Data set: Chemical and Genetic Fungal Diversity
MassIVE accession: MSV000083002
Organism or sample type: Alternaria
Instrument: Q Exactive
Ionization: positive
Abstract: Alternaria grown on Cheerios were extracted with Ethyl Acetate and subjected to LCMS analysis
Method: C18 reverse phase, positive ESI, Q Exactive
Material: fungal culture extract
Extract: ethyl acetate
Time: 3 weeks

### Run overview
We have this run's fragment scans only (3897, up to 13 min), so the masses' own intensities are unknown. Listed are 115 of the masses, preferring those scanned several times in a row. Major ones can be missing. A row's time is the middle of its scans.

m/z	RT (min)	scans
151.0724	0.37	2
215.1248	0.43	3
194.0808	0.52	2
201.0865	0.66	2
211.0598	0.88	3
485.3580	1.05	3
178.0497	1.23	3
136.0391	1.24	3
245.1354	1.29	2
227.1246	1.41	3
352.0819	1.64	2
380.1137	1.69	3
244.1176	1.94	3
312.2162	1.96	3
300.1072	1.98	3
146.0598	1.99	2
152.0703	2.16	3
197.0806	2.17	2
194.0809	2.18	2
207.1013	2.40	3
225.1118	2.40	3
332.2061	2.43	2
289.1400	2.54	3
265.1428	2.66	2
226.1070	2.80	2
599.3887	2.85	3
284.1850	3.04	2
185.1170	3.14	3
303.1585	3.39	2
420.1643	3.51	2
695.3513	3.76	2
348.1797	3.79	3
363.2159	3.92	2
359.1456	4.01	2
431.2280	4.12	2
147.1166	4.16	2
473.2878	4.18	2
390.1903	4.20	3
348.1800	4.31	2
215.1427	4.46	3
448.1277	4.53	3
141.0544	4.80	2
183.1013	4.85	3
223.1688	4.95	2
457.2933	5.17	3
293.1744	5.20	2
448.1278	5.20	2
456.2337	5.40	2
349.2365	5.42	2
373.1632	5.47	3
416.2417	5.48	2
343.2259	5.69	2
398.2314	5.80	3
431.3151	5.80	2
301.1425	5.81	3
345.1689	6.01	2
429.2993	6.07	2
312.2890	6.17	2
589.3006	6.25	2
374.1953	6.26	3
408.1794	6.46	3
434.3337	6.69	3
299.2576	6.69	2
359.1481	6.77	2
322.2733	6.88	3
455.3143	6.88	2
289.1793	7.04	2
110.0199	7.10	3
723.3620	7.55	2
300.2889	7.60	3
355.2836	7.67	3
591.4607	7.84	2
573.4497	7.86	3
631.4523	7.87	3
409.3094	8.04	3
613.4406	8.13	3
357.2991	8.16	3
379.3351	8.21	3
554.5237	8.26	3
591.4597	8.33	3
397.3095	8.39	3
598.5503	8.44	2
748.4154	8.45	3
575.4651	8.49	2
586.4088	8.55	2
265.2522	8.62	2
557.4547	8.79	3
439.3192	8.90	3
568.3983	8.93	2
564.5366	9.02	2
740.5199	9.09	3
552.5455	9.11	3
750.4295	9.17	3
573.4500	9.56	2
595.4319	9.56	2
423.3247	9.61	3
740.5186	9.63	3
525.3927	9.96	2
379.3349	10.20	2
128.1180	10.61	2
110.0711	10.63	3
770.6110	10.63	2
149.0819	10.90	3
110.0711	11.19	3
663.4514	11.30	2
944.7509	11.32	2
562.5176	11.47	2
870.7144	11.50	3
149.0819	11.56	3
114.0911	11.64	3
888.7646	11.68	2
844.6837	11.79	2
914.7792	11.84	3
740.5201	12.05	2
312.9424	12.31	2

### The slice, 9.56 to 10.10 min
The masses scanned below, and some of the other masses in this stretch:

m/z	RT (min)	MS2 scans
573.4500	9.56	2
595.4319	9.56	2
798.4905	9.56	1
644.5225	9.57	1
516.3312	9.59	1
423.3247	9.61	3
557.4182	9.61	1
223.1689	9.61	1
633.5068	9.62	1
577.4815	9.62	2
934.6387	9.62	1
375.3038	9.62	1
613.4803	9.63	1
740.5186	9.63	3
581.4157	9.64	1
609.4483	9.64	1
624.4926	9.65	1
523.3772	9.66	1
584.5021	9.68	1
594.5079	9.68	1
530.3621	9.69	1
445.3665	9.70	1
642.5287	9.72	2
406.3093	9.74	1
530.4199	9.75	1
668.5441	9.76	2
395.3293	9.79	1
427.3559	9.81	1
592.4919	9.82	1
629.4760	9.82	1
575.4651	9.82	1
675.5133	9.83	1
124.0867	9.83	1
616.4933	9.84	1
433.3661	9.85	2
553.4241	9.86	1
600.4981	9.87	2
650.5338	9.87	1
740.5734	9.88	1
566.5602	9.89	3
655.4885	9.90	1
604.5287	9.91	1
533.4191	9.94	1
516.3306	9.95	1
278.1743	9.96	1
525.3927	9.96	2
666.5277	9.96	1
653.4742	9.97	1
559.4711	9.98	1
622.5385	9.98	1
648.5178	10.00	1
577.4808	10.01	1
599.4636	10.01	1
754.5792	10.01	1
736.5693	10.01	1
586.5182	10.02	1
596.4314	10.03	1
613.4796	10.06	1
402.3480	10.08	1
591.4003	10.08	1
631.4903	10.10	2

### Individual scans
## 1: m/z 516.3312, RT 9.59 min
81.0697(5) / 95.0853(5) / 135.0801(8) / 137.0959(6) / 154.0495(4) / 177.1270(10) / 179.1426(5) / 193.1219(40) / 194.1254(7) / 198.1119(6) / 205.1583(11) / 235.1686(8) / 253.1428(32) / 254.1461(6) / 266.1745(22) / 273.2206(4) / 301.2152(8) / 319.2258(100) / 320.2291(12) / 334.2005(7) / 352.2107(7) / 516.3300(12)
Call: Likely formula C30H45NO6 ([M+H]+, ion C30H46NO6+).
Peak formulas, by exact mass: 81.0697 = C6H9+; 95.0853 = C7H11+; 135.0801 = C9H11O+; 137.0959 = C9H13O+; 154.0495 = C7H8NO3+; 177.1270 = C12H17O+; 179.1426 = C12H19O+; 193.1219 = C12H17O2+; 198.1119 = C10H16NO3+; 205.1583 = C14H21O+; 235.1686 = C15H23O2+; 253.1428 = C14H21O4+; 266.1745 = C15H24NO3+; 273.2206 = C19H29O+; 301.2152 = C20H29O2+; 319.2258 = C20H31O3+; 334.2005 = C19H28NO4+; 352.2107 = C19H30NO5+; 516.3300 = precursor

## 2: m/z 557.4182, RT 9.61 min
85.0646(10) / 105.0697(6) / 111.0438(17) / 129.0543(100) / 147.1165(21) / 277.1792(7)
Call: Tentative composition C35H57O5+.
Peak formulas, by exact mass: 85.0646 = C5H9O+; 105.0697 = C8H9+; 111.0438 = C6H7O2+; 129.0543 = C6H9O3+; 277.1792 = C17H25O3+

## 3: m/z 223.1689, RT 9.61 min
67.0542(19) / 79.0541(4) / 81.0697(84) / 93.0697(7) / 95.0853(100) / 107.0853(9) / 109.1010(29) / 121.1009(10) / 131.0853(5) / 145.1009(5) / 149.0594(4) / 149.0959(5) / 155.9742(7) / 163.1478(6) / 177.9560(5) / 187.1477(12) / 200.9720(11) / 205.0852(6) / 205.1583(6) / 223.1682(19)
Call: The ion is C14H23O2+.
Peak formulas, by exact mass: 67.0542 = C5H7+; 79.0541 = C6H7+; 81.0697 = C6H9+; 93.0697 = C7H9+; 95.0853 = C7H11+; 107.0853 = C8H11+; 109.1010 = C8H13+; 145.1009 = C11H13+; 149.0959 = C10H13O+; 163.1478 = C12H19+; 187.1477 = C14H19+; 205.1583 = C14H21O+; 223.1682 = precursor

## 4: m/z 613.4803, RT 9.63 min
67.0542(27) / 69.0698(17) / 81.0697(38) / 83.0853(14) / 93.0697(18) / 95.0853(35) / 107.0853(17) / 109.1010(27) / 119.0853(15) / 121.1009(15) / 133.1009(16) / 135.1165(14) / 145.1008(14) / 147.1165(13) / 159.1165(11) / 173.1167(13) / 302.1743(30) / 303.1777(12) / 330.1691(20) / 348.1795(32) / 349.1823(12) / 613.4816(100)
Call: Likely formula C39H64O5 ([M+H]+, ion C39H65O5+). Class: Glycerolipids.
Peak formulas, by exact mass: 67.0542 = C5H7+; 69.0698 = C5H9+; 81.0697 = C6H9+; 83.0853 = C6H11+; 93.0697 = C7H9+; 95.0853 = C7H11+; 107.0853 = C8H11+; 109.1010 = C8H13+; 119.0853 = C9H11+; 135.1165 = C10H15+; 145.1008 = C11H13+; 159.1165 = C12H15+; 173.1167 = C9H17O3+; 613.4816 = precursor

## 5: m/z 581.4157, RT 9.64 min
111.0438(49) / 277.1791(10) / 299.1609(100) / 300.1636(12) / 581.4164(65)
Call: The ion is C35H58NaO5+. Another ion of the same compound would help confirm this.
Peak formulas, by exact mass: 111.0438 = C6H7O2+; 277.1791 = C17H25O3+; 299.1609 = C17H24NaO3+; 581.4164 = precursor

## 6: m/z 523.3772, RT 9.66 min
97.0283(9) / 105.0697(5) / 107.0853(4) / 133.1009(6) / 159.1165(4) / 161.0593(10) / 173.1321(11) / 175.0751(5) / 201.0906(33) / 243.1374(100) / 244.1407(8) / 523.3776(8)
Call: Tentative composition C34H51O4+.
Peak formulas, by exact mass: 97.0283 = C5H5O2+; 105.0697 = C8H9+; 107.0853 = C8H11+; 159.1165 = C12H15+; 161.0593 = C10H9O2+; 173.1321 = C13H17+; 175.0751 = C11H11O2+; 201.0906 = C13H13O2+; 243.1374 = C16H19O2+; 523.3776 = precursor

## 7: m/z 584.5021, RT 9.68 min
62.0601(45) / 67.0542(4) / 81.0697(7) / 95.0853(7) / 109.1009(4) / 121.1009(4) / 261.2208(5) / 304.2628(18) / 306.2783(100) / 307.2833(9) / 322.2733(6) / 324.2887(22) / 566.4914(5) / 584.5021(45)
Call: Likely formula C38H65NO3 ([M+H]+, ion C38H66NO3+).
Candidates for C38H65NO3 [M+H]+, with the chance of each: CCC=CCC=CCC=CCCCCCCCC(=O)OCCNC(=O)CCCCCCCC=CCC=CCCCCC (in silico) (0.10); CCC=CCC=CCC=CCCCCCCCC(=O)N(CCO)C(=O)CCCCCCCC=CCC=CCCCCC (in silico) (0.05); not listed (0.85)
Peak formulas, by exact mass: 62.0601 = C2H8NO+; 67.0542 = C5H7+; 81.0697 = C6H9+; 95.0853 = C7H11+; 109.1009 = C8H13+; 261.2208 = C18H29O+; 304.2628 = C20H34NO+; 306.2783 = C20H36NO+; 322.2733 = C20H36NO2+; 324.2887 = C20H38NO2+; 566.4914 = C38H64NO2+; 584.5021 = precursor

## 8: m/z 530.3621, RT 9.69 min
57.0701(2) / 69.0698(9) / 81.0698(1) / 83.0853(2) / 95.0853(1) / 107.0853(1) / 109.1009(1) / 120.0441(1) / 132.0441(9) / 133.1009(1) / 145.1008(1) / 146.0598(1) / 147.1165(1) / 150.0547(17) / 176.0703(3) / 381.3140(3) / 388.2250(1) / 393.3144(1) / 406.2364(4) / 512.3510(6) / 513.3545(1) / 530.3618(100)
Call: The ion is best explained as C35H48NO3+.
Peak formulas, by exact mass: 57.0701 = C4H9+; 69.0698 = C5H9+; 81.0698 = C6H9+; 83.0853 = C6H11+; 95.0853 = C7H11+; 107.0853 = C8H11+; 109.1009 = C8H13+; 120.0441 = C7H6NO+; 132.0441 = C8H6NO+; 145.1008 = C11H13+; 146.0598 = C9H8NO+; 150.0547 = C8H8NO2+; 176.0703 = C10H10NO2+; 381.3140 = C27H41O+; 393.3144 = C28H41O+; 406.2364 = C26H32NO3+; 512.3510 = C35H46NO2+; 530.3618 = precursor

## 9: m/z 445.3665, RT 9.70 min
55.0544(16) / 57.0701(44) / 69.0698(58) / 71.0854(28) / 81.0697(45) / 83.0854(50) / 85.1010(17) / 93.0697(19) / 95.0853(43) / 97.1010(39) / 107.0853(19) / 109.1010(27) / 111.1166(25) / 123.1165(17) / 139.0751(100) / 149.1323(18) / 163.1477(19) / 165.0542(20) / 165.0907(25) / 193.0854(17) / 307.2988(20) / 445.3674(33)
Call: The ion is C29H49O3+.
Peak formulas, by exact mass: 55.0544 = C4H7+; 57.0701 = C4H9+; 69.0698 = C5H9+; 71.0854 = C5H11+; 81.0697 = C6H9+; 83.0854 = C6H11+; 85.1010 = C6H13+; 93.0697 = C7H9+; 95.0853 = C7H11+; 97.1010 = C7H13+; 107.0853 = C8H11+; 109.1010 = C8H13+; 111.1166 = C8H15+; 123.1165 = C9H15+; 139.0751 = C8H11O2+; 149.1323 = C11H17+; 163.1477 = C12H19+; 165.0542 = C9H9O3+; 165.0907 = C10H13O2+; 193.0854 = C11H13O3+; 307.2988 = C21H39O+; 445.3674 = precursor

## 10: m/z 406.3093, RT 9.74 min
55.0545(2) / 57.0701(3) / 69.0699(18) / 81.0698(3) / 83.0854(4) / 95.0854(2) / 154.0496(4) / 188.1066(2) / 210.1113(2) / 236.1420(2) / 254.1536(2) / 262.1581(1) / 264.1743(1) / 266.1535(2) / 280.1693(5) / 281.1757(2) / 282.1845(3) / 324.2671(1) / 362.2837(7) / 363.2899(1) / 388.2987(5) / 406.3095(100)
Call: Tentative composition C28H40NO+. Another ion of the same compound would help confirm this.
Peak formulas, by exact mass: 55.0545 = C4H7+; 57.0701 = C4H9+; 69.0699 = C5H9+; 81.0698 = C6H9+; 83.0854 = C6H11+; 95.0854 = C7H11+; 188.1066 = C12H14NO+; 236.1420 = C17H18N+; 254.1536 = C17H20NO+; 262.1581 = C19H20N+; 264.1743 = C19H22N+; 266.1535 = C18H20NO+; 280.1693 = C19H22NO+; 282.1845 = C19H24NO+; 324.2671 = C23H34N+; 362.2837 = C26H36N+; 388.2987 = C28H38N+; 406.3095 = precursor

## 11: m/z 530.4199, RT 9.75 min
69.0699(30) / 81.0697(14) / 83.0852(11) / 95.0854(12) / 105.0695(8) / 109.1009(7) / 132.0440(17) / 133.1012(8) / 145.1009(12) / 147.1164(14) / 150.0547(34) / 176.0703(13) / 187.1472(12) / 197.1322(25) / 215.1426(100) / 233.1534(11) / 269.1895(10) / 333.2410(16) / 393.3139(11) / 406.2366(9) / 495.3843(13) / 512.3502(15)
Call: Candidate ion formulas, none certain: C33H56NO4+, score 0.85. Assuming C33H56NO4+: fragments: 333.2410 C21H33O3+, 269.1895 C19H25O+, 233.1534 C15H21O2+, 215.1426 C15H19O+, 197.1322 C15H17+, 187.1472 C14H19+, 176.0703 C10H10NO2+, 150.0547 C8H8NO2+, 145.1009 C11H13+, 109.1009 C8H13+, 105.0695 C8H9+, 95.0854 C7H11+, 83.0852 C6H11+, 81.0697 C6H9+, 69.0699 C5H9+.

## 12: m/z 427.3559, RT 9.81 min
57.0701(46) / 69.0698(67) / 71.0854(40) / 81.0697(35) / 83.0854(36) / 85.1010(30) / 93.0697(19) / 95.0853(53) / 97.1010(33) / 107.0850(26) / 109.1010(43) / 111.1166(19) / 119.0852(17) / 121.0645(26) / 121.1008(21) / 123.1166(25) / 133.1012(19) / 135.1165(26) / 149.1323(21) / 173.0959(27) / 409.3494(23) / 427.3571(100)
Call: The ion is C29H47O2+. Class: Steroids and steroid derivatives.
Peak formulas, by exact mass: 57.0701 = C4H9+; 69.0698 = C5H9+; 71.0854 = C5H11+; 81.0697 = C6H9+; 83.0854 = C6H11+; 85.1010 = C6H13+; 93.0697 = C7H9+; 95.0853 = C7H11+; 97.1010 = C7H13+; 107.0850 = C8H11+; 109.1010 = C8H13+; 111.1166 = C8H15+; 119.0852 = C9H11+; 121.0645 = C8H9O+; 123.1166 = C9H15+; 135.1165 = C10H15+; 149.1323 = C11H17+; 173.0959 = C12H13O+; 427.3571 = precursor

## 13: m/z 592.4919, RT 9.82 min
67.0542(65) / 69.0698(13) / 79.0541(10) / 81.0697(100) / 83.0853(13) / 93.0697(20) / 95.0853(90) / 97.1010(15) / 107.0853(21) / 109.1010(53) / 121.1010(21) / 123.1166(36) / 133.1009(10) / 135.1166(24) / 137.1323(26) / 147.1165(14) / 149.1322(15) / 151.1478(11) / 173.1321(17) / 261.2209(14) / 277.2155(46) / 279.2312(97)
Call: The ion is C36H66NO5+.
Peak formulas, by exact mass: 67.0542 = C5H7+; 69.0698 = C5H9+; 79.0541 = C6H7+; 81.0697 = C6H9+; 83.0853 = C6H11+; 93.0697 = C7H9+; 95.0853 = C7H11+; 97.1010 = C7H13+; 107.0853 = C8H11+; 109.1010 = C8H13+; 123.1166 = C9H15+; 135.1166 = C10H15+; 137.1323 = C10H17+; 149.1322 = C11H17+; 151.1478 = C11H19+; 173.1321 = C13H17+; 261.2209 = C18H29O+; 277.2155 = C18H29O2+; 279.2312 = C18H31O2+

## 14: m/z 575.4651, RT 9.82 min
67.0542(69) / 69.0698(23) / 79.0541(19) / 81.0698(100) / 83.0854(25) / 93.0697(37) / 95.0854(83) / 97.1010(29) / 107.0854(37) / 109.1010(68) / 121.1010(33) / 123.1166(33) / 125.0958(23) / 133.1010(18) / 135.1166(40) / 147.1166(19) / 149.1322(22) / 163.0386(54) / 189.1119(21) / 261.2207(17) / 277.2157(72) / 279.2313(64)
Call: Tentative composition C36H63O5+.
Peak formulas, by exact mass: 67.0542 = C5H7+; 69.0698 = C5H9+; 79.0541 = C6H7+; 81.0698 = C6H9+; 83.0854 = C6H11+; 93.0697 = C7H9+; 95.0854 = C7H11+; 97.1010 = C7H13+; 107.0854 = C8H11+; 109.1010 = C8H13+; 123.1166 = C9H15+; 125.0958 = C8H13O+; 135.1166 = C10H15+; 149.1322 = C11H17+; 163.0386 = C9H7O3+; 189.1119 = C9H17O4+; 261.2207 = C18H29O+; 277.2157 = C18H29O2+; 279.2313 = C18H31O2+

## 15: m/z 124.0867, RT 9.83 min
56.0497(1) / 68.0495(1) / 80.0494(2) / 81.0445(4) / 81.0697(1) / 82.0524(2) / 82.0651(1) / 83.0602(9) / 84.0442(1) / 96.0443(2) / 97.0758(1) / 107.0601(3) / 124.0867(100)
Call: The ion is C6H10N3+. Class: Diazines.
Peak formulas, by exact mass: 56.0497 = C3H6N+; 68.0495 = C4H6N+; 80.0494 = C5H6N+; 81.0445 = C4H5N2+; 82.0651 = C5H8N+; 83.0602 = C4H7N2+; 97.0758 = C5H9N2+; 107.0601 = C6H7N2+; 124.0867 = precursor

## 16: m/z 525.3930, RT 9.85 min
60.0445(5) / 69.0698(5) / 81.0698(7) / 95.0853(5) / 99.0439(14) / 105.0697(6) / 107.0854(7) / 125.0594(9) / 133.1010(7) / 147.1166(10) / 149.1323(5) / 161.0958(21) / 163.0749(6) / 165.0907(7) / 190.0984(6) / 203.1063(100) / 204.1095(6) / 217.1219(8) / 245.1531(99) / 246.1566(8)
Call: The ion is C34H53O4+.
Peak formulas, by exact mass: 69.0698 = C5H9+; 81.0698 = C6H9+; 95.0853 = C7H11+; 99.0439 = C5H7O2+; 105.0697 = C8H9+; 107.0854 = C8H11+; 125.0594 = C7H9O2+; 149.1323 = C11H17+; 161.0958 = C11H13O+; 163.0749 = C10H11O2+; 165.0907 = C10H13O2+; 203.1063 = C13H15O2+; 217.1219 = C14H17O2+; 245.1531 = C16H21O2+

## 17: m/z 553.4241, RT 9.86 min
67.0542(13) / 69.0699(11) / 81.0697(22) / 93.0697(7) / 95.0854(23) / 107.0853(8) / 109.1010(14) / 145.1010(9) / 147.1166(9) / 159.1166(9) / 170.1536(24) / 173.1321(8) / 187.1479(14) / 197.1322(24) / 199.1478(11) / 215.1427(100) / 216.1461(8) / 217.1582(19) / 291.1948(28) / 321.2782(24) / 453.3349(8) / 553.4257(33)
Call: The ion is best explained as C36H57O4+.
Peak formulas, by exact mass: 67.0542 = C5H7+; 69.0699 = C5H9+; 81.0697 = C6H9+; 93.0697 = C7H9+; 95.0854 = C7H11+; 107.0853 = C8H11+; 109.1010 = C8H13+; 145.1010 = C11H13+; 159.1166 = C12H15+; 173.1321 = C13H17+; 187.1479 = C14H19+; 197.1322 = C15H17+; 199.1478 = C15H19+; 215.1427 = C15H19O+; 217.1582 = C15H21O+; 291.1948 = C18H27O3+; 321.2782 = C21H37O2+; 453.3349 = C30H45O3+; 553.4257 = precursor

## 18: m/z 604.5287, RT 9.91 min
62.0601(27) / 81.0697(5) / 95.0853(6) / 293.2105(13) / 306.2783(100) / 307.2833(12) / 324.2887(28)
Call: Tentative composition C38H70NO4+. Another ion of the same compound would help confirm this.
Peak formulas, by exact mass: 62.0601 = C2H8NO+; 81.0697 = C6H9+; 95.0853 = C7H11+; 293.2105 = C18H29O3+; 306.2783 = C20H36NO+; 324.2887 = C20H38NO2+

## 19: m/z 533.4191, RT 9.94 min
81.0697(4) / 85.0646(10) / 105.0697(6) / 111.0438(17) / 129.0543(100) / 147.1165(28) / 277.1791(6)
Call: Tentative composition C33H57O5+.
Peak formulas, by exact mass: 81.0697 = C6H9+; 85.0646 = C5H9O+; 105.0697 = C8H9+; 111.0438 = C6H7O2+; 129.0543 = C6H9O3+; 277.1791 = C17H25O3+

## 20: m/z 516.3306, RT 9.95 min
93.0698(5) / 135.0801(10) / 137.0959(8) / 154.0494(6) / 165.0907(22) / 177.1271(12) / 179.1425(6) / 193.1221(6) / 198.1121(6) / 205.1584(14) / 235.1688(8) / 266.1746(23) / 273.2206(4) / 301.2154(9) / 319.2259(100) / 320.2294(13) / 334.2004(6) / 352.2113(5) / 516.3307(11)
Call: Tentative composition C30H46NO6+.
Peak formulas, by exact mass: 93.0698 = C7H9+; 135.0801 = C9H11O+; 137.0959 = C9H13O+; 154.0494 = C7H8NO3+; 165.0907 = C10H13O2+; 177.1271 = C12H17O+; 179.1425 = C12H19O+; 193.1221 = C12H17O2+; 198.1121 = C10H16NO3+; 205.1584 = C14H21O+; 235.1688 = C15H23O2+; 266.1746 = C15H24NO3+; 273.2206 = C19H29O+; 301.2154 = C20H29O2+; 319.2259 = C20H31O3+; 334.2004 = C19H28NO4+; 352.2113 = C19H30NO5+; 516.3307 = precursor

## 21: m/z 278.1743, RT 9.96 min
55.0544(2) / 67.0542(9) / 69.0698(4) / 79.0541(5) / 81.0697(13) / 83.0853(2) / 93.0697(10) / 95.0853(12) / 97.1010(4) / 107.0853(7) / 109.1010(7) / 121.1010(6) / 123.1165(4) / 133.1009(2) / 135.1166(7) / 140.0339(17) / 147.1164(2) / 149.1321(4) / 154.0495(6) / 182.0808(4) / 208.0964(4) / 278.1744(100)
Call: Likely formula C16H23NO3 ([M+H]+, ion C16H24NO3+).
Candidates for C16H23NO3 [M+H]+, with the chance of each: Cordypyridone B, C=CC1(C)CC(C)CC(C)C1c1c(O)ccn(O)c1=O (0.18); CC1CC(C)C2c3c(ccn(O)c3=O)OC(C)C2(C)C1 (0.08); Asperpyridone A, COn1ccc2c(c1=O)C1C(C)CC(C)CC1C(C)O2 (0.04); Hypocrellutin A, CC1CC(C)C2c3c(ccn(O)c3=O)OC(C)(C1)C2C (0.04); Methyl pyridoxatin, C=CC1CC(C)CC(C)C1c1c(O)ccn(OC)c1=O (0.03); not listed (0.63)
Peak formulas, by exact mass: 55.0544 = C4H7+; 67.0542 = C5H7+; 69.0698 = C5H9+; 79.0541 = C6H7+; 81.0697 = C6H9+; 83.0853 = C6H11+; 93.0697 = C7H9+; 95.0853 = C7H11+; 97.1010 = C7H13+; 107.0853 = C8H11+; 109.1010 = C8H13+; 123.1165 = C9H15+; 135.1166 = C10H15+; 140.0339 = C6H6NO3+; 149.1321 = C11H17+; 154.0495 = C7H8NO3+; 182.0808 = C9H12NO3+; 208.0964 = C11H14NO3+; 278.1744 = precursor

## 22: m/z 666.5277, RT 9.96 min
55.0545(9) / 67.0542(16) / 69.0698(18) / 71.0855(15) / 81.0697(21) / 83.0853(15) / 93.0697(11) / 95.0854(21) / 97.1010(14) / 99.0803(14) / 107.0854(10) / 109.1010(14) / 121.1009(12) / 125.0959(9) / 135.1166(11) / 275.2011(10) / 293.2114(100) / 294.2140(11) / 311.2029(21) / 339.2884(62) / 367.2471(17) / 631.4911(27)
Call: Tentative composition C39H72NO7+. Another ion of the same compound would help confirm this.
Peak formulas, by exact mass: 55.0545 = C4H7+; 67.0542 = C5H7+; 69.0698 = C5H9+; 71.0855 = C5H11+; 81.0697 = C6H9+; 83.0853 = C6H11+; 93.0697 = C7H9+; 95.0854 = C7H11+; 97.1010 = C7H13+; 99.0803 = C6H11O+; 107.0854 = C8H11+; 109.1010 = C8H13+; 125.0959 = C8H13O+; 135.1166 = C10H15+; 293.2114 = C18H29O3+; 339.2884 = C21H39O3+; 367.2471 = C21H35O5+; 631.4911 = C39H67O6+

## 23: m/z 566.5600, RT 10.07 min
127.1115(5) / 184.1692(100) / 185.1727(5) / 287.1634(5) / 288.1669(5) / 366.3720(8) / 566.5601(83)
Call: Likely formula C35H71N3O2 ([M+H]+, ion C35H72N3O2+).
Candidates for C35H71N3O2 [M+H]+, with the chance of each: CCCCCCCCCCCCCCCCCCCC(=O)NCCCCNCCCNC(=O)CCCCCCC (in silico) (0.14); not listed (0.86)
Peak formulas, by exact mass: 127.1115 = C8H15O+; 184.1692 = C11H22NO+; 366.3720 = C24H48NO+; 566.5601 = precursor

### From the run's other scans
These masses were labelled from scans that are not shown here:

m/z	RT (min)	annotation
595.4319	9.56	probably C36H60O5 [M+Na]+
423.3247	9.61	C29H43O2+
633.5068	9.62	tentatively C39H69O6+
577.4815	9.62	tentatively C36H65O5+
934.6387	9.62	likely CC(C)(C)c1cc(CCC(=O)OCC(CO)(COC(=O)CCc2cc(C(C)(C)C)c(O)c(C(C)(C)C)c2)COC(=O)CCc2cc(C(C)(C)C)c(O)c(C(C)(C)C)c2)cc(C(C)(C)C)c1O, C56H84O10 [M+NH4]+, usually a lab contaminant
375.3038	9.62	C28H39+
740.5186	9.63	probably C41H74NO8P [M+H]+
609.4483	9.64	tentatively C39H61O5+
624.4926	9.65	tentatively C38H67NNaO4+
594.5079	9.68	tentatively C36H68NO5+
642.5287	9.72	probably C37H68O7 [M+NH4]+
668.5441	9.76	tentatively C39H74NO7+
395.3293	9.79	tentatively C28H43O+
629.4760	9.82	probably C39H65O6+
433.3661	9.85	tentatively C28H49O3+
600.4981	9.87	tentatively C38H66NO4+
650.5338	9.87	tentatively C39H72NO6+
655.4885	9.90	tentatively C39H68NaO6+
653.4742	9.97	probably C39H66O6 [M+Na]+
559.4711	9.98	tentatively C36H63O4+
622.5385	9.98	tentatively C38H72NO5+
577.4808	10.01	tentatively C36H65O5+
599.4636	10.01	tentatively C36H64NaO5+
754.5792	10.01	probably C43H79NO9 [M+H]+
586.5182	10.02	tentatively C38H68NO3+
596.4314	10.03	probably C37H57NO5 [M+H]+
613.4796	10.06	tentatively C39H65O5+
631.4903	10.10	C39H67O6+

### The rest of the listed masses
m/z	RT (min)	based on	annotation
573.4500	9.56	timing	probably [M+H]+ of the molecule that gives 595.4319 (C36H60O5)
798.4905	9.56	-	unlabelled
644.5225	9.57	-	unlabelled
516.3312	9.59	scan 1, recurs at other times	probably C30H45NO6 [M+H]+ (perhaps background, or a peak's tail)
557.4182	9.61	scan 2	tentatively C35H57O5+
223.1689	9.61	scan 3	C14H23O2+
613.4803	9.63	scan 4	probably C39H64O5 [M+H]+
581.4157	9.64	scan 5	probably C35H58NaO5+
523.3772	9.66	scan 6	tentatively C34H51O4+
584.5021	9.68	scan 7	probably C38H65NO3 [M+H]+
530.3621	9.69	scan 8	C35H48NO3+
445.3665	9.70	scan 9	C29H49O3+
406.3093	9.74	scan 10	tentatively C28H40NO+
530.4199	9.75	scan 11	unlabelled
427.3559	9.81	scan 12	C29H47O2+
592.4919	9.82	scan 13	C36H66NO5+
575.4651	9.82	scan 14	tentatively C36H63O5+
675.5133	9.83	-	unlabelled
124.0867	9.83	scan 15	C6H10N3+
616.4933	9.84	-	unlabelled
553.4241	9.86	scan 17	C36H57O4+
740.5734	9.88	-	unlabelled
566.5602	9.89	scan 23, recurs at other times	probably C35H71N3O2 [M+H]+ (perhaps background, or a peak's tail)
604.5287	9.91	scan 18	tentatively C38H70NO4+
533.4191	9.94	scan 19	tentatively C33H57O5+
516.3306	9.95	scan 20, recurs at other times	tentatively C30H46NO6+ (perhaps background, or a peak's tail)
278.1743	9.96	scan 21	probably C16H23NO3 [M+H]+
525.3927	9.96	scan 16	C34H53O4+
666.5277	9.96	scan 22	tentatively C39H72NO7+
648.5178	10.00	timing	probably [M+NH4]+ of the molecule that gives 653.4742 (C39H66O6)
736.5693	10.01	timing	probably [M+H-H2O]+ of the molecule that gives 754.5792 (C43H79NO9)
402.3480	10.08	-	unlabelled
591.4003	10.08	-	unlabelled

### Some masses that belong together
- At 9.56 min, 2 masses probably come from one molecule, C36H60O5: 595.4319 [M+Na]+ and 573.4500 [M+H]+.
- At 9.97 min, 2 masses probably come from one molecule, C39H66O6: 653.4742 [M+Na]+ and 648.5178 [M+NH4]+.
- At 10.01 min, 2 masses probably come from one molecule, C43H79NO9: 754.5792 [M+H]+ and 736.5693 [M+H-H2O]+.